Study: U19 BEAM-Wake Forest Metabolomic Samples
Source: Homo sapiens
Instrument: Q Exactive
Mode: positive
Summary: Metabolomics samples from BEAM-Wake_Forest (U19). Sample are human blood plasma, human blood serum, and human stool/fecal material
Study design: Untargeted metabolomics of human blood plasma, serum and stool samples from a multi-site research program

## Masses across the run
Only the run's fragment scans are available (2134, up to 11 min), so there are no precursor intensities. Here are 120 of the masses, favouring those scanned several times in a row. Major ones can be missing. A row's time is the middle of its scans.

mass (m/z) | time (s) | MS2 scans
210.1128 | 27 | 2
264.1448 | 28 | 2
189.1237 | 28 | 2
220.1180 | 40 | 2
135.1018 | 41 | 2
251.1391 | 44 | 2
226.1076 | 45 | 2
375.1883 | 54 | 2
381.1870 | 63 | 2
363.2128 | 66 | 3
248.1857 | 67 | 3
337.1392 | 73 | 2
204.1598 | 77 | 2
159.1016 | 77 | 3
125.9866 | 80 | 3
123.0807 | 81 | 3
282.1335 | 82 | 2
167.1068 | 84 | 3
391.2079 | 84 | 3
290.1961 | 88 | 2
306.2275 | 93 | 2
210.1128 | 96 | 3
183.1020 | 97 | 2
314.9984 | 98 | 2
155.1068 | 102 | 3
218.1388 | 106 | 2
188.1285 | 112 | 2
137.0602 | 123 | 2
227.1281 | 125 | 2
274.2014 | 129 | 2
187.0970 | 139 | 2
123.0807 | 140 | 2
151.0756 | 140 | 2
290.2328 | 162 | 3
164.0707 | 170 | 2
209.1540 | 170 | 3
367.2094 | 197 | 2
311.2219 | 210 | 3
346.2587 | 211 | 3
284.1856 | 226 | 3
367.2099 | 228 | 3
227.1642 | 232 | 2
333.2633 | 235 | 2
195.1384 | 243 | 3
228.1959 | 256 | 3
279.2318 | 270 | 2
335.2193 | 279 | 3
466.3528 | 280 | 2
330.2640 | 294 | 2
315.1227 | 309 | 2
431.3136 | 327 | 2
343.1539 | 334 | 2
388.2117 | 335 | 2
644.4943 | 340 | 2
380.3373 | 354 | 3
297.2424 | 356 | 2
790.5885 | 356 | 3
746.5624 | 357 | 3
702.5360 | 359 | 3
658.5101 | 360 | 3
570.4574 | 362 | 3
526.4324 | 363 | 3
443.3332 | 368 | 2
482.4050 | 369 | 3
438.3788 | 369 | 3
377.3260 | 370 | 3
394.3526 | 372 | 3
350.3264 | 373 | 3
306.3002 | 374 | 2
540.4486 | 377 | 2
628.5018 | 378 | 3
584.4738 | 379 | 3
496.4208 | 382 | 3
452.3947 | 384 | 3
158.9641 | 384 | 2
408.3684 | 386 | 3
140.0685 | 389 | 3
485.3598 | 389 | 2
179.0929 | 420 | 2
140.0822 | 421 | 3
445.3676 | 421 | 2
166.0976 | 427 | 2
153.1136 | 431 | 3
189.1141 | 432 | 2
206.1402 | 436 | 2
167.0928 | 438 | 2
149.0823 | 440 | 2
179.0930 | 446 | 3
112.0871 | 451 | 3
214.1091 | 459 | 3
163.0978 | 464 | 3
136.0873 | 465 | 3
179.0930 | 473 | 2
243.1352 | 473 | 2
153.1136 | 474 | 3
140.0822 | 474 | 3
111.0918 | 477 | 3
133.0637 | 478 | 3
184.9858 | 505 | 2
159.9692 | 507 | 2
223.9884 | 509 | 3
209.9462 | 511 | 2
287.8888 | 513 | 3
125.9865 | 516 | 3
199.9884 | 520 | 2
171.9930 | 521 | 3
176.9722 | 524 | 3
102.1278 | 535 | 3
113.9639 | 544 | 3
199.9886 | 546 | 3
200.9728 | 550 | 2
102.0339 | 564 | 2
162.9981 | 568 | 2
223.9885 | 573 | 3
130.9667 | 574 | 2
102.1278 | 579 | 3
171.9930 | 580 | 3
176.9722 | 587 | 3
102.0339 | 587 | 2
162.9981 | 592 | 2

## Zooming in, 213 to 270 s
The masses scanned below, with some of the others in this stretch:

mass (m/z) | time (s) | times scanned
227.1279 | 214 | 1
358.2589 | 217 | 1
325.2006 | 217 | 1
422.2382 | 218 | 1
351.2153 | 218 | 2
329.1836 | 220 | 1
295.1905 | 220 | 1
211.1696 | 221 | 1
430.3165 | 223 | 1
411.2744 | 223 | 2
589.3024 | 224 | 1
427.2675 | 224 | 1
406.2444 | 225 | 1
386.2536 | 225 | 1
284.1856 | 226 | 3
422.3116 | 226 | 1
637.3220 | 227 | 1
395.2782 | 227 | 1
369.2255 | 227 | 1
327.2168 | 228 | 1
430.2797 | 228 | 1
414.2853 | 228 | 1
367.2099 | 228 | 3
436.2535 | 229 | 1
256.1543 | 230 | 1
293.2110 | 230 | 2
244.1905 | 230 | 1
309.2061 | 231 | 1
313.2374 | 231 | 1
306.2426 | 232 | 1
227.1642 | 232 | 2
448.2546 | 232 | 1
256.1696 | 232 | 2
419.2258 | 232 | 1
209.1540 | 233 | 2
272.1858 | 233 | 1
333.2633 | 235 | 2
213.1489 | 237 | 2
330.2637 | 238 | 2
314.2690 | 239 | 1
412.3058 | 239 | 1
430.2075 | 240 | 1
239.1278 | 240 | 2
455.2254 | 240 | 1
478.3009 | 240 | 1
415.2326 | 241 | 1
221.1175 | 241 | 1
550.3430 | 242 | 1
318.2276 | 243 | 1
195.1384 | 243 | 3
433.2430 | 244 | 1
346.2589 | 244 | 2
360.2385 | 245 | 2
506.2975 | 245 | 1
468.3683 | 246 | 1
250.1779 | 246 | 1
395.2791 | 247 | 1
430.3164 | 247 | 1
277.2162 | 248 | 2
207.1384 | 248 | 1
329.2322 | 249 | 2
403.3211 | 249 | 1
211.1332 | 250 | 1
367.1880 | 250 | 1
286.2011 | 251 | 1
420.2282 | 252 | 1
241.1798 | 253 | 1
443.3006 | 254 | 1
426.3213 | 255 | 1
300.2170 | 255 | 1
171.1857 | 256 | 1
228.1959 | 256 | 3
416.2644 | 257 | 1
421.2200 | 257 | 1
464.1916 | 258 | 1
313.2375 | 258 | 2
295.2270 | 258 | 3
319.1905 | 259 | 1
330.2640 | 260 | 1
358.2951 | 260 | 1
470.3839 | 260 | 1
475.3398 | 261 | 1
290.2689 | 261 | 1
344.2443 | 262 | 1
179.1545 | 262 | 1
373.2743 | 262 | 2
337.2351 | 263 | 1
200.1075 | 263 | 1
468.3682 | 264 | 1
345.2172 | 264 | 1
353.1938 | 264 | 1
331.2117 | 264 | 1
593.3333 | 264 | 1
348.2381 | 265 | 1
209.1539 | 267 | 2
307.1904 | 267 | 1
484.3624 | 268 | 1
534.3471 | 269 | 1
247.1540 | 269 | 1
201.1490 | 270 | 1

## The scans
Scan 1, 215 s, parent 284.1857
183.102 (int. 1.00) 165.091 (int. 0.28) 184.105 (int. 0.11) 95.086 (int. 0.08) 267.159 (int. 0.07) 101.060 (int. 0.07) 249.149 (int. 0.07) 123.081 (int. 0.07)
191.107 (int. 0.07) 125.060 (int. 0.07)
The ion is C15H26NO4+. Confidence 0.93.
Peaks: 95.086 C7H11+; 101.060 C5H9O2+; 123.081 C8H11O+; 125.060 C7H9O2+; 165.091 C10H13O2+; 183.102 C10H15O3+; 191.107 C12H15O2+; 249.149 C15H21O3+; 267.159 C15H23O4+

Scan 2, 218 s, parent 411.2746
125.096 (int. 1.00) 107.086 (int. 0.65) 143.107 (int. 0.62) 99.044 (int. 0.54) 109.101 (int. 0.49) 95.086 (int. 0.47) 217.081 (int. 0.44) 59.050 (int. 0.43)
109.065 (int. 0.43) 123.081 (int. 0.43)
Fragments with one fitting formula: 143.107 C8H15O2+, 125.096 C8H13O+, 123.081 C8H11O+, 109.101 C8H13+, 109.065 C7H9O+, 107.086 C8H11+, 99.044 C5H7O2+, 95.086 C7H11+, 59.050 C3H7O+.

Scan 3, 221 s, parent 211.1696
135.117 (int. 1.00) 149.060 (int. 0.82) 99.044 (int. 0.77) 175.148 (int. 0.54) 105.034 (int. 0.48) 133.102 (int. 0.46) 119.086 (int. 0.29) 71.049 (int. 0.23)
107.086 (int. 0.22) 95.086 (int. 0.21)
C13H23O2+; most likely C13H22O2 as [M+H]+. No structure assigned. Confidence 0.99.
Peaks: 71.049 C4H7O+; 95.086 C7H11+; 99.044 C5H7O2+; 107.086 C8H11+; 133.102 C10H13+; 135.117 C10H15+; 175.148 C13H19+

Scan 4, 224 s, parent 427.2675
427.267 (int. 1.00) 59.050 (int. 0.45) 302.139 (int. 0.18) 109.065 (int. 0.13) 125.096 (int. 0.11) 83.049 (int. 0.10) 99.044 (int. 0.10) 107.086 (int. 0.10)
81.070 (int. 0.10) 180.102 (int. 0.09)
Probably MG 18:1;O3, C21H40O7, as [M+Na]+. This ion alone may not settle the call. Confidence 0.74.
Peaks: 59.050 C3H7O+; 81.070 C6H9+; 83.049 C5H7O+; 99.044 C5H7O2+; 107.086 C8H11+; 109.065 C7H9O+; 125.096 C8H13O+; 427.267 C21H40NaO7+ precursor

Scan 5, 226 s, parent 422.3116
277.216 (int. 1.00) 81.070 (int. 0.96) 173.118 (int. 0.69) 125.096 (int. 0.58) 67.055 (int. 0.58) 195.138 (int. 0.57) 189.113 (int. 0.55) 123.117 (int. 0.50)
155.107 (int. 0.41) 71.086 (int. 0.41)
Elutes with scan 4, and the two masses fit one molecule, C21H40O7, as [M+Na]+ there and [M+NH4]+ here. Probably MG 18:1;O3, C21H40O7, as [M+NH4]+. Confidence 0.84.
Peaks: 67.055 C5H7+; 71.086 C5H11+; 81.070 C6H9+; 123.117 C9H15+; 125.096 C8H13O+; 155.107 C9H15O2+; 173.118 C9H17O3+; 189.113 C9H17O4+; 195.138 C12H19O2+; 277.216 C18H29O2+

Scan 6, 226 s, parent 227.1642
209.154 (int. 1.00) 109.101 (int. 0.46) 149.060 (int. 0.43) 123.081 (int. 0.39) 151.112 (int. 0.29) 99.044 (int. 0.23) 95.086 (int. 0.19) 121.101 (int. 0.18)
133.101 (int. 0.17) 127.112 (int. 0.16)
C13H23O3+; most likely C13H22O3 as [M+H]+. No structure assigned. Confidence 0.98.
Peaks: 95.086 C7H11+; 99.044 C5H7O2+; 109.101 C8H13+; 121.101 C9H13+; 123.081 C8H11O+; 127.112 C8H15O+; 133.101 C10H13+; 151.112 C10H15O+; 209.154 C13H21O2+

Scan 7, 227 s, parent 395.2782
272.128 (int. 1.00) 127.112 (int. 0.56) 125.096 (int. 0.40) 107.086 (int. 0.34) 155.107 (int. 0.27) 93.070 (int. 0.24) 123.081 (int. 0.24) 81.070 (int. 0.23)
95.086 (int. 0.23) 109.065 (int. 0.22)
C23H39O5+; most likely C23H38O5 as [M+H]+. No structure assigned. This scan alone may not settle the call. Confidence 0.76.
Peaks: 81.070 C6H9+; 93.070 C7H9+; 95.086 C7H11+; 107.086 C8H11+; 109.065 C7H9O+; 123.081 C8H11O+; 125.096 C8H13O+; 127.112 C8H15O+; 155.107 C9H15O2+

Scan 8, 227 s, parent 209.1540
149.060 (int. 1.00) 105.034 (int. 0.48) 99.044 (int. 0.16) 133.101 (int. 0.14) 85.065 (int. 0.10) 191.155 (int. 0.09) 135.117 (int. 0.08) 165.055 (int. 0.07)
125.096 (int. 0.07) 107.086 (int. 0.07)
Comes out with scan 6, and together they fit one molecule, C13H22O3, as [M+H]+ there and [M+H-H2O]+ here. So this ion is probably C13H21O2+.

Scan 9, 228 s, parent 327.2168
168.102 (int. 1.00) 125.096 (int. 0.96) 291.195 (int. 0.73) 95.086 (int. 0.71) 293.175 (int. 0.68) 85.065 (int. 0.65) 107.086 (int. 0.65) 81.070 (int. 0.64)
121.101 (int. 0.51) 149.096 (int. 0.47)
C18H31O5+; most likely C18H30O5 as [M+H]+. No structure assigned. Confidence 0.78.
Peaks: 81.070 C6H9+; 85.065 C5H9O+; 95.086 C7H11+; 107.086 C8H11+; 121.101 C9H13+; 125.096 C8H13O+; 149.096 C10H13O+; 291.195 C18H27O3+; 293.175 C17H25O4+

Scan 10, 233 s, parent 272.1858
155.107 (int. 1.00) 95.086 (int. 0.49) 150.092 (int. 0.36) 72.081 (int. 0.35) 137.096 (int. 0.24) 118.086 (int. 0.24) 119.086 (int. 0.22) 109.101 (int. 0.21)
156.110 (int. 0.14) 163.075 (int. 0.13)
Tentative composition C14H26NO4+. Confidence 0.76.
Peaks: 95.086 C7H11+; 109.101 C8H13+; 119.086 C9H11+; 137.096 C9H13O+; 155.107 C9H15O2+

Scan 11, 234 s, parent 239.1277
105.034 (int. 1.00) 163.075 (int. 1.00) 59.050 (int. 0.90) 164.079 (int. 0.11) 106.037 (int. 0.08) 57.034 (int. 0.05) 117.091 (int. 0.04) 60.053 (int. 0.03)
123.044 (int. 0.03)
C13H19O4+; most likely C13H18O4 as [M+H]+. No structure assigned. Confidence 0.99. Likely class: Benzene and substituted derivatives.
Ranked candidates for C13H18O4 [M+H]+: 1-(1-hydroxypropan-2-yloxy)propan-2-yl benzoate, CC(CO)OCC(C)OC(=O)c1ccccc1: 0.05; 3-(3-hydroxypropoxy)propyl benzoate, O=C(OCCCOCCCO)c1ccccc1: 0.04; 1-(2-hydroxypropoxy)propan-2-yl benzoate, CC(O)COCC(C)OC(=O)c1ccccc1: 0.03; none of these: 0.88
Peaks: 57.034 C3H5O+; 59.050 C3H7O+; 105.034 C7H5O+; 163.075 C10H11O2+

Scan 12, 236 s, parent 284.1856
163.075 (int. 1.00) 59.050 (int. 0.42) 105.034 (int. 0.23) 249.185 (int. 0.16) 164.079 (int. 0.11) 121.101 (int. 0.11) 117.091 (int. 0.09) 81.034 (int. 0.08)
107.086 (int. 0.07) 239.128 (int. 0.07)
Tentative composition C15H26NO4+. Much of the strong signal is not assigned to this ion.

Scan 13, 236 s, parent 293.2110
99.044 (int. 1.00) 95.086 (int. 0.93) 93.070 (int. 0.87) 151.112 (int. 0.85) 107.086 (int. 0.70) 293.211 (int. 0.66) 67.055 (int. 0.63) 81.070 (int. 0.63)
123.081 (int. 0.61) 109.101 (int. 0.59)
The ion is C18H29O3+. Confidence 0.99.
Peaks: 67.055 C5H7+; 81.070 C6H9+; 93.070 C7H9+; 95.086 C7H11+; 99.044 C5H7O2+; 107.086 C8H11+; 109.101 C8H13+; 123.081 C8H11O+; 151.112 C10H15O+; 293.211 C18H29O3+ precursor

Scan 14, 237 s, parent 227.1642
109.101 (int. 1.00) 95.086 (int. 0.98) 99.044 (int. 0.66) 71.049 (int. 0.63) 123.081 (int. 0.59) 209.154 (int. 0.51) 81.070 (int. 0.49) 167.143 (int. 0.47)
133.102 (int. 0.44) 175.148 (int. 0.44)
C13H23O3+; most likely C13H22O3 as [M+H]+. No structure assigned. Confidence 0.92.
Peaks: 71.049 C4H7O+; 81.070 C6H9+; 95.086 C7H11+; 99.044 C5H7O2+; 109.101 C8H13+; 123.081 C8H11O+; 133.102 C10H13+; 167.143 C11H19O+; 209.154 C13H21O2+

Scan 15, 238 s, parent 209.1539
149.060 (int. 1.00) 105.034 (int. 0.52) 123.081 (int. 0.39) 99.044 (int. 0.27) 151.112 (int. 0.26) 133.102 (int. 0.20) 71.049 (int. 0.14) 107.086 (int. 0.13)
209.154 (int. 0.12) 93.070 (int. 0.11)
This mass peaks at the same time as that of scan 6, and the two masses fit one molecule, C13H22O3, as [M+H]+ there and [M+H-H2O]+ here. That would make the ion C13H21O2+.
Ranked candidates for C13H20O2 [M+H]+: CC(=O)C=CC12OC1(C)CCCC2(C)C: 0.06; CC1=CC(=O)CC(C)(C)C1C=CC(C)O: 0.06; none of these: 0.88
Peaks: 71.049 C4H7O+; 93.070 C7H9+; 99.044 C5H7O2+; 105.034 C7H5O+; 107.086 C8H11+; 123.081 C8H11O+; 133.102 C10H13+; 151.112 C10H15O+; 209.154 C13H21O2+ precursor

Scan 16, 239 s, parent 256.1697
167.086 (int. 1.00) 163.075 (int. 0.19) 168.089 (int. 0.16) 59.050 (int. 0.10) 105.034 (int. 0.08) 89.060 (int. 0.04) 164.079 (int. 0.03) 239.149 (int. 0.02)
The ion is C17H22NO+. Confidence 1.00. Likely class: Benzene and substituted derivatives.
Peaks: 59.050 C3H7O+; 105.034 C7H5O+; 167.086 C13H11+

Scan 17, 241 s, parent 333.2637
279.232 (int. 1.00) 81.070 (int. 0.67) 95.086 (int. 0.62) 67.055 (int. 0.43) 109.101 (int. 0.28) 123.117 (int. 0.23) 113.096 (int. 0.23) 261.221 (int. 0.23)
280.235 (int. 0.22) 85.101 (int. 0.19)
C18H37O5+; most likely C18H36O5 as [M+H]+. No structure assigned. Confidence 0.98. Likely class: Fatty Acyls.
Ranked candidates for C18H36O5 [M+H]+: CCCCCC(O)C(O)CC(O)CCCCCCCCC(=O)O (in silico): 0.05; 9,10,13-trihydroxystearic acid, CCCCCC(O)CCC(O)C(O)CCCCCCCC(=O)O: 0.04; 9,12,13-trihydroxyoctadecanoic acid, CCCCCC(O)C(O)CCC(O)CCCCCCCC(=O)O (in silico): 0.03; none of these: 0.88
Peaks: 67.055 C5H7+; 81.070 C6H9+; 85.101 C6H13+; 95.086 C7H11+; 109.101 C8H13+; 113.096 C7H13O+; 123.117 C9H15+; 261.221 C18H29O+; 279.232 C18H31O2+

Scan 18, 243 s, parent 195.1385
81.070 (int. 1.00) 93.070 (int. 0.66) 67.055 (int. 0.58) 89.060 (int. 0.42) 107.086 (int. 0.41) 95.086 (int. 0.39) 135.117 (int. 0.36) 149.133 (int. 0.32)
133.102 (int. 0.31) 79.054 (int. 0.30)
The ion is C12H19O2+. Confidence 1.00.
Peaks: 67.055 C5H7+; 79.054 C6H7+; 81.070 C6H9+; 93.070 C7H9+; 95.086 C7H11+; 107.086 C8H11+; 133.102 C10H13+; 135.117 C10H15+; 149.133 C11H17+

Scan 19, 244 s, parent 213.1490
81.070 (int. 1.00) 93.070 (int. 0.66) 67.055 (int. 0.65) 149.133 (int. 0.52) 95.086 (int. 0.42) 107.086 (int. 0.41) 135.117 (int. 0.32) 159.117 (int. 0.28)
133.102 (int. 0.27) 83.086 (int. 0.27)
The ion is C12H21O3+. Confidence 1.00.
Peaks: 67.055 C5H7+; 81.070 C6H9+; 83.086 C6H11+; 93.070 C7H9+; 95.086 C7H11+; 107.086 C8H11+; 133.102 C10H13+; 135.117 C10H15+; 149.133 C11H17+; 159.117 C12H15+

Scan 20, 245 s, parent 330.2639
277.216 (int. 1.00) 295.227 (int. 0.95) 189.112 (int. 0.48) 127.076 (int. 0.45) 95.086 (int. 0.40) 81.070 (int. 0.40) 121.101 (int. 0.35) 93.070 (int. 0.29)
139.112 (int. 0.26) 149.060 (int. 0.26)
The ion is C18H36NO4+. Confidence 1.00.
Peaks: 81.070 C6H9+; 93.070 C7H9+; 95.086 C7H11+; 121.101 C9H13+; 127.076 C7H11O2+; 139.112 C9H15O+; 149.060 C9H9O2+; 189.112 C9H17O4+; 277.216 C18H29O2+; 295.227 C18H31O3+

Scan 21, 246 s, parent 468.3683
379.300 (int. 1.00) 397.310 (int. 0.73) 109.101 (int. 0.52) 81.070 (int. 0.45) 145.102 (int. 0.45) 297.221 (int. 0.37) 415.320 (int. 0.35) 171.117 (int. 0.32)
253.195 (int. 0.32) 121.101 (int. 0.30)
C27H50NO5+; most likely C27H46O5 as [M+NH4]+. No structure assigned. Confidence 0.92. Likely class: Steroids and steroid derivatives.
Peaks: 81.070 C6H9+; 109.101 C8H13+; 121.101 C9H13+; 145.102 C11H13+; 171.117 C13H15+; 253.195 C19H25+; 379.300 C27H39O+; 397.310 C27H41O2+; 415.320 C27H43O3+

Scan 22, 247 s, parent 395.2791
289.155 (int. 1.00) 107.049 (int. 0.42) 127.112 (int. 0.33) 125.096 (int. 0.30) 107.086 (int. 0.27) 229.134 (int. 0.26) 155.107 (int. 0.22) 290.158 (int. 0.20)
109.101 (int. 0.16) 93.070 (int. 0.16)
Tentative composition C23H39O5+. Confidence 0.78.
Peaks: 93.070 C7H9+; 107.049 C7H7O+; 107.086 C8H11+; 109.101 C8H13+; 125.096 C8H13O+; 127.112 C8H15O+; 155.107 C9H15O2+

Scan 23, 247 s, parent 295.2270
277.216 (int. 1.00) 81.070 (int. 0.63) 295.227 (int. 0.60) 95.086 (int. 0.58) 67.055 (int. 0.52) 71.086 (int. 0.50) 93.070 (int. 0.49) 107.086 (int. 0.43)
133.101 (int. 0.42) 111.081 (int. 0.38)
The ion is C18H31O3+. Confidence 1.00.
Peaks: 67.055 C5H7+; 71.086 C5H11+; 81.070 C6H9+; 93.070 C7H9+; 95.086 C7H11+; 107.086 C8H11+; 111.081 C7H11O+; 133.101 C10H13+; 277.216 C18H29O2+; 295.227 C18H31O3+ precursor

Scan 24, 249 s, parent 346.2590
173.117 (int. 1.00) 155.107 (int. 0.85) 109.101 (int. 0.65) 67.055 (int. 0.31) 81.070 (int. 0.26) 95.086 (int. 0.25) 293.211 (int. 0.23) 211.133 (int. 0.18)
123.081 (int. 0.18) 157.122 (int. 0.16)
C18H36NO5+; most likely C18H32O5 as [M+NH4]+. No structure assigned. Confidence 0.98.
Peaks: 67.055 C5H7+; 81.070 C6H9+; 95.086 C7H11+; 109.101 C8H13+; 123.081 C8H11O+; 155.107 C9H15O2+; 157.122 C9H17O2+; 173.117 C9H17O3+; 293.211 C18H29O3+

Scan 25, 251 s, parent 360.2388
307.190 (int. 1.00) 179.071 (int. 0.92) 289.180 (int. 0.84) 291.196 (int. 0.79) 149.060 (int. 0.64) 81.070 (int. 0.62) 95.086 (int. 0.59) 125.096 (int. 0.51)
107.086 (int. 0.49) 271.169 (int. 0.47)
C18H34NO6+; most likely C18H30O6 as [M+NH4]+. No structure assigned. Confidence 0.95.
Peaks: 81.070 C6H9+; 95.086 C7H11+; 107.086 C8H11+; 125.096 C8H13O+; 149.060 C9H9O2+; 179.071 C10H11O3+; 271.169 C18H23O2+; 289.180 C18H25O3+; 307.190 C18H27O4+

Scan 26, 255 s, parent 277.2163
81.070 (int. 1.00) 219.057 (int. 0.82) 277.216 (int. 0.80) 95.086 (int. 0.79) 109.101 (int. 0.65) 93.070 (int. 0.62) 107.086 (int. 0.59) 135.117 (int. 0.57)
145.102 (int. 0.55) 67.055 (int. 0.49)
The ion is C18H29O2+. Confidence 1.00.
Peaks: 67.055 C5H7+; 81.070 C6H9+; 93.070 C7H9+; 95.086 C7H11+; 107.086 C8H11+; 109.101 C8H13+; 135.117 C10H15+; 145.102 C11H13+; 277.216 C18H29O2+ precursor

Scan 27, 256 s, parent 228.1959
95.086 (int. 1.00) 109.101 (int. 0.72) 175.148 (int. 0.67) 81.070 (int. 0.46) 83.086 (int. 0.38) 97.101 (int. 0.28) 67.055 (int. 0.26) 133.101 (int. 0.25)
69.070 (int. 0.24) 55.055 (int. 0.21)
The ion is C13H26NO2+. Confidence 1.00. Likely class: Fatty Acyls.
Peaks: 55.055 C4H7+; 67.055 C5H7+; 69.070 C5H9+; 81.070 C6H9+; 83.086 C6H11+; 95.086 C7H11+; 97.101 C7H13+; 109.101 C8H13+; 133.101 C10H13+; 175.148 C13H19+

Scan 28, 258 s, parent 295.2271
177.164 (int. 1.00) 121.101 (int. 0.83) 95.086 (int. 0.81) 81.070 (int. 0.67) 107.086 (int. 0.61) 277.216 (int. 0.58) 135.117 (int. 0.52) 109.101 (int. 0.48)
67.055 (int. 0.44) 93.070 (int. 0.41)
The ion is C18H31O3+. Confidence 1.00.
Peaks: 67.055 C5H7+; 81.070 C6H9+; 93.070 C7H9+; 95.086 C7H11+; 107.086 C8H11+; 109.101 C8H13+; 121.101 C9H13+; 135.117 C10H15+; 177.164 C13H21+; 277.216 C18H29O2+

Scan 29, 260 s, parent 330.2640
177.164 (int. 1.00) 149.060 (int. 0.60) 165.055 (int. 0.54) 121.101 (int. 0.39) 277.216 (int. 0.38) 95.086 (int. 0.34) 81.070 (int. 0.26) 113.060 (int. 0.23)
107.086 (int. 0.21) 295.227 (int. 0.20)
C18H36NO4+; most likely C18H32O4 as [M+NH4]+. No structure assigned. Confidence 0.93.
Peaks: 81.070 C6H9+; 95.086 C7H11+; 107.086 C8H11+; 113.060 C6H9O2+; 121.101 C9H13+; 149.060 C9H9O2+; 177.164 C13H21+; 277.216 C18H29O2+; 295.227 C18H31O3+

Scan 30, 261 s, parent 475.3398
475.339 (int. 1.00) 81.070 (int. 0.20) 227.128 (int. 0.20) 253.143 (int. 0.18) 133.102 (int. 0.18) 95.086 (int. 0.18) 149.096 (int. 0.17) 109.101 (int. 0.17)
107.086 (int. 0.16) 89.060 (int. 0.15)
Tentative composition C27H48NaO5+. This ion alone may not settle the call. Confidence 0.74.
Peaks: 81.070 C6H9+; 95.086 C7H11+; 107.086 C8H11+; 109.101 C8H13+; 133.102 C10H13+; 149.096 C10H13O+; 227.128 C12H19O4+; 253.143 C14H21O4+; 475.339 C27H48NaO5+ precursor

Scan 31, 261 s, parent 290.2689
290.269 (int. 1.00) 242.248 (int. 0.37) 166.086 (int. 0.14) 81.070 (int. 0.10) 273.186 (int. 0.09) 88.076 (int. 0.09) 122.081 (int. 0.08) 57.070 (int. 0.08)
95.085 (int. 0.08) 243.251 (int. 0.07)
The ion is C16H36NO3+. This scan alone may not settle the call. Confidence 0.96.
Peaks: 57.070 C4H9+; 81.070 C6H9+; 88.076 C4H10NO+; 95.085 C7H11+; 122.081 C4H12NO3+; 242.248 C15H32NO+; 290.269 C16H36NO3+ precursor

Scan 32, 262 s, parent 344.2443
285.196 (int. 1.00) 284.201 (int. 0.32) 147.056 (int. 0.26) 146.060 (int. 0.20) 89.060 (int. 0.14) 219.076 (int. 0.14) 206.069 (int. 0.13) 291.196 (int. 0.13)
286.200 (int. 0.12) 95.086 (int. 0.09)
Tentative composition C18H34NO5+. This scan alone may not settle the call.

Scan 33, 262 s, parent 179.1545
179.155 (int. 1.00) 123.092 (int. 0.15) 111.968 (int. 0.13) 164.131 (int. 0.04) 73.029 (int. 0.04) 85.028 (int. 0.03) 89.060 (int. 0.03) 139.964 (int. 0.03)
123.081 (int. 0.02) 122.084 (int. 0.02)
Tentative composition C11H19N2+.

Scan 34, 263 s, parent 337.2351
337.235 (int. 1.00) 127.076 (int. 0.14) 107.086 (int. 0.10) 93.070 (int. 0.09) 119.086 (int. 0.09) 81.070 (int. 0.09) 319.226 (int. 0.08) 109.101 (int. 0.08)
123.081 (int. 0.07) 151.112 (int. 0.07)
A weak lead: FA 18:1;O2, C18H34O4, [M+Na]+. This ion alone may not settle the call. Confidence 0.59.
Peaks: 81.070 C6H9+; 93.070 C7H9+; 107.086 C8H11+; 109.101 C8H13+; 119.086 C9H11+; 123.081 C8H11O+; 127.076 C7H11O2+; 151.112 C10H15O+; 319.226 C18H32NaO3+; 337.235 C18H34NaO4+ precursor

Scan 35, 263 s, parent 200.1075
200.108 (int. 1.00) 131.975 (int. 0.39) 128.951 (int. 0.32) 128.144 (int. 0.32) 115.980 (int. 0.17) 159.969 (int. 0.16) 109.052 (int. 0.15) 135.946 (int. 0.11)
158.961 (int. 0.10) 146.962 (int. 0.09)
Tentative composition C13H14NO+. This spectrum alone may not be enough to confirm it. Much of the strong signal is not assigned to this ion.

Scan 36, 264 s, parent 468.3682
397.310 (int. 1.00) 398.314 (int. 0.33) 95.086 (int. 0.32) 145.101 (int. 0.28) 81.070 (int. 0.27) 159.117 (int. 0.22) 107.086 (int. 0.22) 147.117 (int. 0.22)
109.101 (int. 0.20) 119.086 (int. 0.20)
Likely trihydroxycholestanoic acid, CC(CCCC(C)C1CCC2C3C(O)CC4CC(O)CCC4(C)C3CC(O)C12C)C(=O)O (C27H46O5, [M+NH4]+). Confidence 0.75. Likely class: Steroids and steroid derivatives.
Ranked candidates for C27H46O5 [M+NH4]+: trihydroxycholestanoic acid, CC(CCCC(C)C1CCC2C3C(O)CC4CC(O)CCC4(C)C3CC(O)C12C)C(=O)O: 0.75; CC(CCCC(C)C1CC(O)C2C3C(O)CC4CC(O)CCC4(C)C3CCC12C)C(=O)O: 0.03; none of these: 0.22
Peaks: 81.070 C6H9+; 95.086 C7H11+; 107.086 C8H11+; 109.101 C8H13+; 119.086 C9H11+; 145.101 C11H13+; 147.117 C11H15+; 159.117 C12H15+; 397.310 C27H41O2+

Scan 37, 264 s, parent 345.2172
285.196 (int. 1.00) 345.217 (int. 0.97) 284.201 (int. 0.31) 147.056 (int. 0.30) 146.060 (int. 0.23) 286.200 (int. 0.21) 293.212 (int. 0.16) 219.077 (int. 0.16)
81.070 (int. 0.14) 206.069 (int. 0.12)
C20H29N2O3+; most likely C20H28N2O3 as [M+H]+. No structure assigned. This scan alone may not settle the call. Confidence 0.78.
Peaks: 81.070 C6H9+; 146.060 C9H8NO+; 147.056 C8H7N2O+; 206.069 C10H10N2O3+•; 219.077 C11H11N2O3+; 284.201 C19H26NO+; 285.196 C18H25N2O+; 345.217 C20H29N2O3+ precursor

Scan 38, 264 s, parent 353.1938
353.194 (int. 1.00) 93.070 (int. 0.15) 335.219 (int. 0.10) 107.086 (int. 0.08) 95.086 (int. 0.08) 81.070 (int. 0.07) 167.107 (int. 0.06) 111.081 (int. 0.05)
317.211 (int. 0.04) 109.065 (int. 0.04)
C17H30NaO6+; most likely C17H30O6 as [M+Na]+. No structure assigned. This ion alone may not settle the call. Confidence 0.77.
Peaks: 81.070 C6H9+; 93.070 C7H9+; 95.086 C7H11+; 107.086 C8H11+; 109.065 C7H9O+; 111.081 C7H11O+; 167.107 C10H15O2+; 353.194 C17H30NaO6+ precursor

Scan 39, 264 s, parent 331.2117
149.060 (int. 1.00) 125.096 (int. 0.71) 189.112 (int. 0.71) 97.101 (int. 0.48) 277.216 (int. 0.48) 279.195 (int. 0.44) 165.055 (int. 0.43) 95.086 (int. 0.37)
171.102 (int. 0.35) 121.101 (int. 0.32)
Appears at about the same time as scan 38, and together they fit one molecule, C17H30O6, as [M+Na]+ there and [M+H]+ here. That would make the ion C17H31O6+.
Peaks: 95.086 C7H11+; 97.101 C7H13+; 121.101 C9H13+; 125.096 C8H13O+; 149.060 C9H9O2+; 165.055 C9H9O3+; 171.102 C9H15O3+; 189.112 C9H17O4+

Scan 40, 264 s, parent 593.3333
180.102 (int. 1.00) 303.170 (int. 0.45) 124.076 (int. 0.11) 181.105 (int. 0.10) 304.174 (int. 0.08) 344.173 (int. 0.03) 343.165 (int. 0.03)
[M+H]+ of C33H44N4O6; best candidate, uncertain: Urobilinogen, CCC1=C(C)C(Cc2[nH]c(Cc3[nH]c(CC4NC(=O)C(C)=C4CC)c(C)c3CCC(=O)O)c(CCC(=O)O)c2C)NC1=O. Confidence 0.65. Likely class: Tetrapyrroles and derivatives.
Ranked candidates for C33H44N4O6 [M+H]+: Urobilinogen, CCC1=C(C)C(Cc2[nH]c(Cc3[nH]c(CC4NC(=O)C(C)=C4CC)c(C)c3CCC(=O)O)c(CCC(=O)O)c2C)NC1=O: 0.65; CCC1=C(C)C(Cc2[nH]c(Cc3[nH]c(CC4NC(=O)C(CC)=C4C)c(C)c3CCC(=O)O)c(CCC(=O)O)c2C)NC1=O: 0.06; none of these: 0.29
Peaks: 124.076 C7H10NO+; 180.102 C10H14NO2+; 303.170 C17H23N2O3+

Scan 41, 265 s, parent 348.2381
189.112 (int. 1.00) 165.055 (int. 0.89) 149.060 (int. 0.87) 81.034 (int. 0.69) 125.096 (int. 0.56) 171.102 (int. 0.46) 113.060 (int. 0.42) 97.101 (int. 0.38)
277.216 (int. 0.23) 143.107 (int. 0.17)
Elutes with scan 38, and the two masses fit one molecule, C17H30O6, as [M+Na]+ there and [M+NH4]+ here. The ion is then C17H34NO6+.
Peaks: 81.034 C5H5O+; 97.101 C7H13+; 113.060 C6H9O2+; 125.096 C8H13O+; 143.107 C8H15O2+; 149.060 C9H9O2+; 165.055 C9H9O3+; 171.102 C9H15O3+; 189.112 C9H17O4+

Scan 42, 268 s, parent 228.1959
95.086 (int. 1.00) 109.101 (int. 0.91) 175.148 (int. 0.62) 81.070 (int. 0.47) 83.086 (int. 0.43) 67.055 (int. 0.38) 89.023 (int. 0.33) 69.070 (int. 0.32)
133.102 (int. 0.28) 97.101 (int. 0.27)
The ion is C13H26NO2+. Confidence 1.00. Likely class: Fatty Acyls.
Peaks: 67.055 C5H7+; 69.070 C5H9+; 81.070 C6H9+; 83.086 C6H11+; 95.086 C7H11+; 97.101 C7H13+; 109.101 C8H13+; 133.102 C10H13+; 175.148 C13H19+

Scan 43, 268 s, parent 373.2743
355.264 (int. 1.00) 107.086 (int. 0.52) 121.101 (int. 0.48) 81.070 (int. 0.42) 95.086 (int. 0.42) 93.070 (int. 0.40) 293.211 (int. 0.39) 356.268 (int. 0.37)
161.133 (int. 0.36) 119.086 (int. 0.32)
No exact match. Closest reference: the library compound, CCOC(=O)CCC(C)C1CCC2C3CCC4CC(O)CCC4(C)C3CC(O)C12C ([M+H-H2O]+ 403.3207), shifted by -30.0470 (-C2H6). 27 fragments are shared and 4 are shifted. That gives C24H37O3+. The formula is firmer than the structure.
Peaks: 81.070 C6H9+; 93.070 C7H9+; 95.086 C7H11+; 107.086 C8H11+; 119.086 C9H11+; 121.101 C9H13+; 161.133 C12H17+; 355.264 C24H35O2+

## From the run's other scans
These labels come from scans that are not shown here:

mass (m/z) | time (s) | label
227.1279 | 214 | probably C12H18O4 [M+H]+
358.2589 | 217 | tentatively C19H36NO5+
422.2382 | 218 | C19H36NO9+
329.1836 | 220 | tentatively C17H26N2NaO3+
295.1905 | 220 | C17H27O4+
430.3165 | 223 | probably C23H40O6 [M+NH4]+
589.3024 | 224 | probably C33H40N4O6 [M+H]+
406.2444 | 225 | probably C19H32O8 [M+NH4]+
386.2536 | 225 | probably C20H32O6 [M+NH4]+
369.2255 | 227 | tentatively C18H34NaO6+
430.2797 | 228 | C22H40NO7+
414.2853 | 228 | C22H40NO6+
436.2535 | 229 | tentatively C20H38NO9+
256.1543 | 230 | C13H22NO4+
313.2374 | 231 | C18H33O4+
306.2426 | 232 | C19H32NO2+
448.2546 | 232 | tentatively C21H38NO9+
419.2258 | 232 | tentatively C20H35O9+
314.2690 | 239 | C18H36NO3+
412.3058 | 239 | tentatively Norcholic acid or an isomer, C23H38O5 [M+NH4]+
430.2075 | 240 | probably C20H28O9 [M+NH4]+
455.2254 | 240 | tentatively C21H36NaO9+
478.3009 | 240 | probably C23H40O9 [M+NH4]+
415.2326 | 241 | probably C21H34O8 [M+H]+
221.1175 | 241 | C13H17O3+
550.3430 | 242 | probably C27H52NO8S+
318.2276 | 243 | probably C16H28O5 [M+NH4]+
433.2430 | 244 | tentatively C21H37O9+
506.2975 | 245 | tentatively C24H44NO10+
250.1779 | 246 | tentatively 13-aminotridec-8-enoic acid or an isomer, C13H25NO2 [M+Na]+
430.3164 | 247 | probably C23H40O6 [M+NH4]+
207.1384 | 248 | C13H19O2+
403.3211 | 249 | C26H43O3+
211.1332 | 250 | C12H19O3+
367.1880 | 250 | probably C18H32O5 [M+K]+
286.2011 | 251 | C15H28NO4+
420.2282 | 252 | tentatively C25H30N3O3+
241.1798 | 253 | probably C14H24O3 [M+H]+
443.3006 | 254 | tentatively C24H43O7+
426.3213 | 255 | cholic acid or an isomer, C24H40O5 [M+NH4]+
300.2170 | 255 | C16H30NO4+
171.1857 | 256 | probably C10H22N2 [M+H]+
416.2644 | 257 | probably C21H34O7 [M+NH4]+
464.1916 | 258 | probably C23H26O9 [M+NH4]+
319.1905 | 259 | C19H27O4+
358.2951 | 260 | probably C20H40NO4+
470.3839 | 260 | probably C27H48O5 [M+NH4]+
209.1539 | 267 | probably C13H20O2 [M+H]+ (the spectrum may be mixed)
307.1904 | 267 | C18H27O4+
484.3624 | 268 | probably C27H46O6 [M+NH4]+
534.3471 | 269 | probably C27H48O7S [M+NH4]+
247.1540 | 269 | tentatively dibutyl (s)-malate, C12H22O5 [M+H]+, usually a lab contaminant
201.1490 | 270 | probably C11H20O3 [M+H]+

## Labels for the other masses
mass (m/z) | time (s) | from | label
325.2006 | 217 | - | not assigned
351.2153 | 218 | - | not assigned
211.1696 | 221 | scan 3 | probably C13H22O2 [M+H]+
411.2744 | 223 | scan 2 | not assigned
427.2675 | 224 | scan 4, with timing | probably [M+Na]+ of the molecule that gives 422.3116 (likely MG 18:1;O3)
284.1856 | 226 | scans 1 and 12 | C15H26NO4+
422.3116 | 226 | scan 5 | likely MG 18:1;O3, C21H40O7 [M+NH4]+
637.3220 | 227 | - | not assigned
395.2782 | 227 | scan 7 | probably C23H38O5 [M+H]+
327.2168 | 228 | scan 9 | probably C18H30O5 [M+H]+
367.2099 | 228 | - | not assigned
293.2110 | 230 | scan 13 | C18H29O3+
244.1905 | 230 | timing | probably [M+NH4]+ of the molecule that gives 227.1642 (C13H22O3)
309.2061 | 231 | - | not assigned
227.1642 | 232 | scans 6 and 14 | probably C13H22O3 [M+H]+
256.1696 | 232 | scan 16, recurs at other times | C17H22NO+ (perhaps background, or a peak's tail)
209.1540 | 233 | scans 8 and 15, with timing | probably [M+H-H2O]+ of the molecule that gives 227.1642 (C13H22O3)
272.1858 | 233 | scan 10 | tentatively C14H26NO4+
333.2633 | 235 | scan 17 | probably C18H36O5 [M+H]+
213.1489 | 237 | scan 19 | C12H21O3+
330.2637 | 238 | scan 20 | C18H36NO4+
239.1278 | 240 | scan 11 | probably C13H18O4 [M+H]+
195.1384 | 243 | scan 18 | C12H19O2+
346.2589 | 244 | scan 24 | probably C18H32O5 [M+NH4]+
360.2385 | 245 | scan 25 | probably C18H30O6 [M+NH4]+
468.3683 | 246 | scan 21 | probably C27H46O5 [M+NH4]+
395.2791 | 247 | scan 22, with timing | probably [M+H-H2O]+ of the molecule that gives 430.3164 (C23H40O6)
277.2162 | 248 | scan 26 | C18H29O2+
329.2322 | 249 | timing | probably [M+H]+ of the molecule that gives 346.2589 (C18H32O5)
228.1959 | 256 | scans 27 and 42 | C13H26NO2+
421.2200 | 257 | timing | probably [M+Na]+ of the molecule that gives 416.2644 (C21H34O7)
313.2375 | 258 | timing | probably [M+H]+ of the molecule that gives 330.2640 (C18H32O4)
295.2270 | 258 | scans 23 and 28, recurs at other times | C18H31O3+ (perhaps background, or a peak's tail)
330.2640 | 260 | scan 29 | probably C18H32O4 [M+NH4]+
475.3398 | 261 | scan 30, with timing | probably [M+Na]+ of the molecule that gives 470.3839 (C27H48O5)
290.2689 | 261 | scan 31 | probably C16H36NO3+
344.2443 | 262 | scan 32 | tentatively C18H34NO5+
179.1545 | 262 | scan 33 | tentatively C11H19N2+
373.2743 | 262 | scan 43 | C24H37O3+
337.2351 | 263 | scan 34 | tentatively FA 18:1;O2, C18H34O4 [M+Na]+
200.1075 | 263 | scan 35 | tentatively C13H14NO+ (the spectrum may be mixed)
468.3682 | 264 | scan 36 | likely trihydroxycholestanoic acid, C27H46O5 [M+NH4]+
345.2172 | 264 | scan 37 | probably C20H28N2O3 [M+H]+
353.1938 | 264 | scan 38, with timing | probably [M+Na]+ of the molecule that gives 331.2117 (C17H30O6)
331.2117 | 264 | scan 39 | probably C17H30O6 [M+H]+
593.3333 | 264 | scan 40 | tentatively Urobilinogen, C33H44N4O6 [M+H]+
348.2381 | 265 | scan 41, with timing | probably [M+NH4]+ of the molecule that gives 331.2117 (C17H30O6)

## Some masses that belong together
- At 226 s, 2 masses probably come from one molecule, likely MG 18:1;O3 (C21H40O7): 422.3116 [M+NH4]+ and 427.2675 [M+Na]+.
- At 232 s, 3 masses probably come from one molecule, C13H22O3: 227.1642 [M+H]+, 244.1905 [M+NH4]+ and 209.1540 [M+H-H2O]+.
- At 244 s, 2 masses probably come from one molecule, C18H32O5: 346.2589 [M+NH4]+ and 329.2322 [M+H]+.
- At 247 s, 2 masses probably come from one molecule, C23H40O6: 430.3164 [M+NH4]+ and 395.2791 [M+H-H2O]+.
- At 257 s, 2 masses probably come from one molecule, C21H34O7: 416.2644 [M+NH4]+ and 421.2200 [M+Na]+.
- At 260 s, 2 masses probably come from one molecule, C18H32O4: 330.2640 [M+NH4]+ and 313.2375 [M+H]+.
- At 260 s, 2 masses probably come from one molecule, C27H48O5: 470.3839 [M+NH4]+ and 475.3398 [M+Na]+.
- At 264 s, 3 masses probably come from one molecule, C17H30O6: 331.2117 [M+H]+, 353.1938 [M+Na]+ and 348.2381 [M+NH4]+.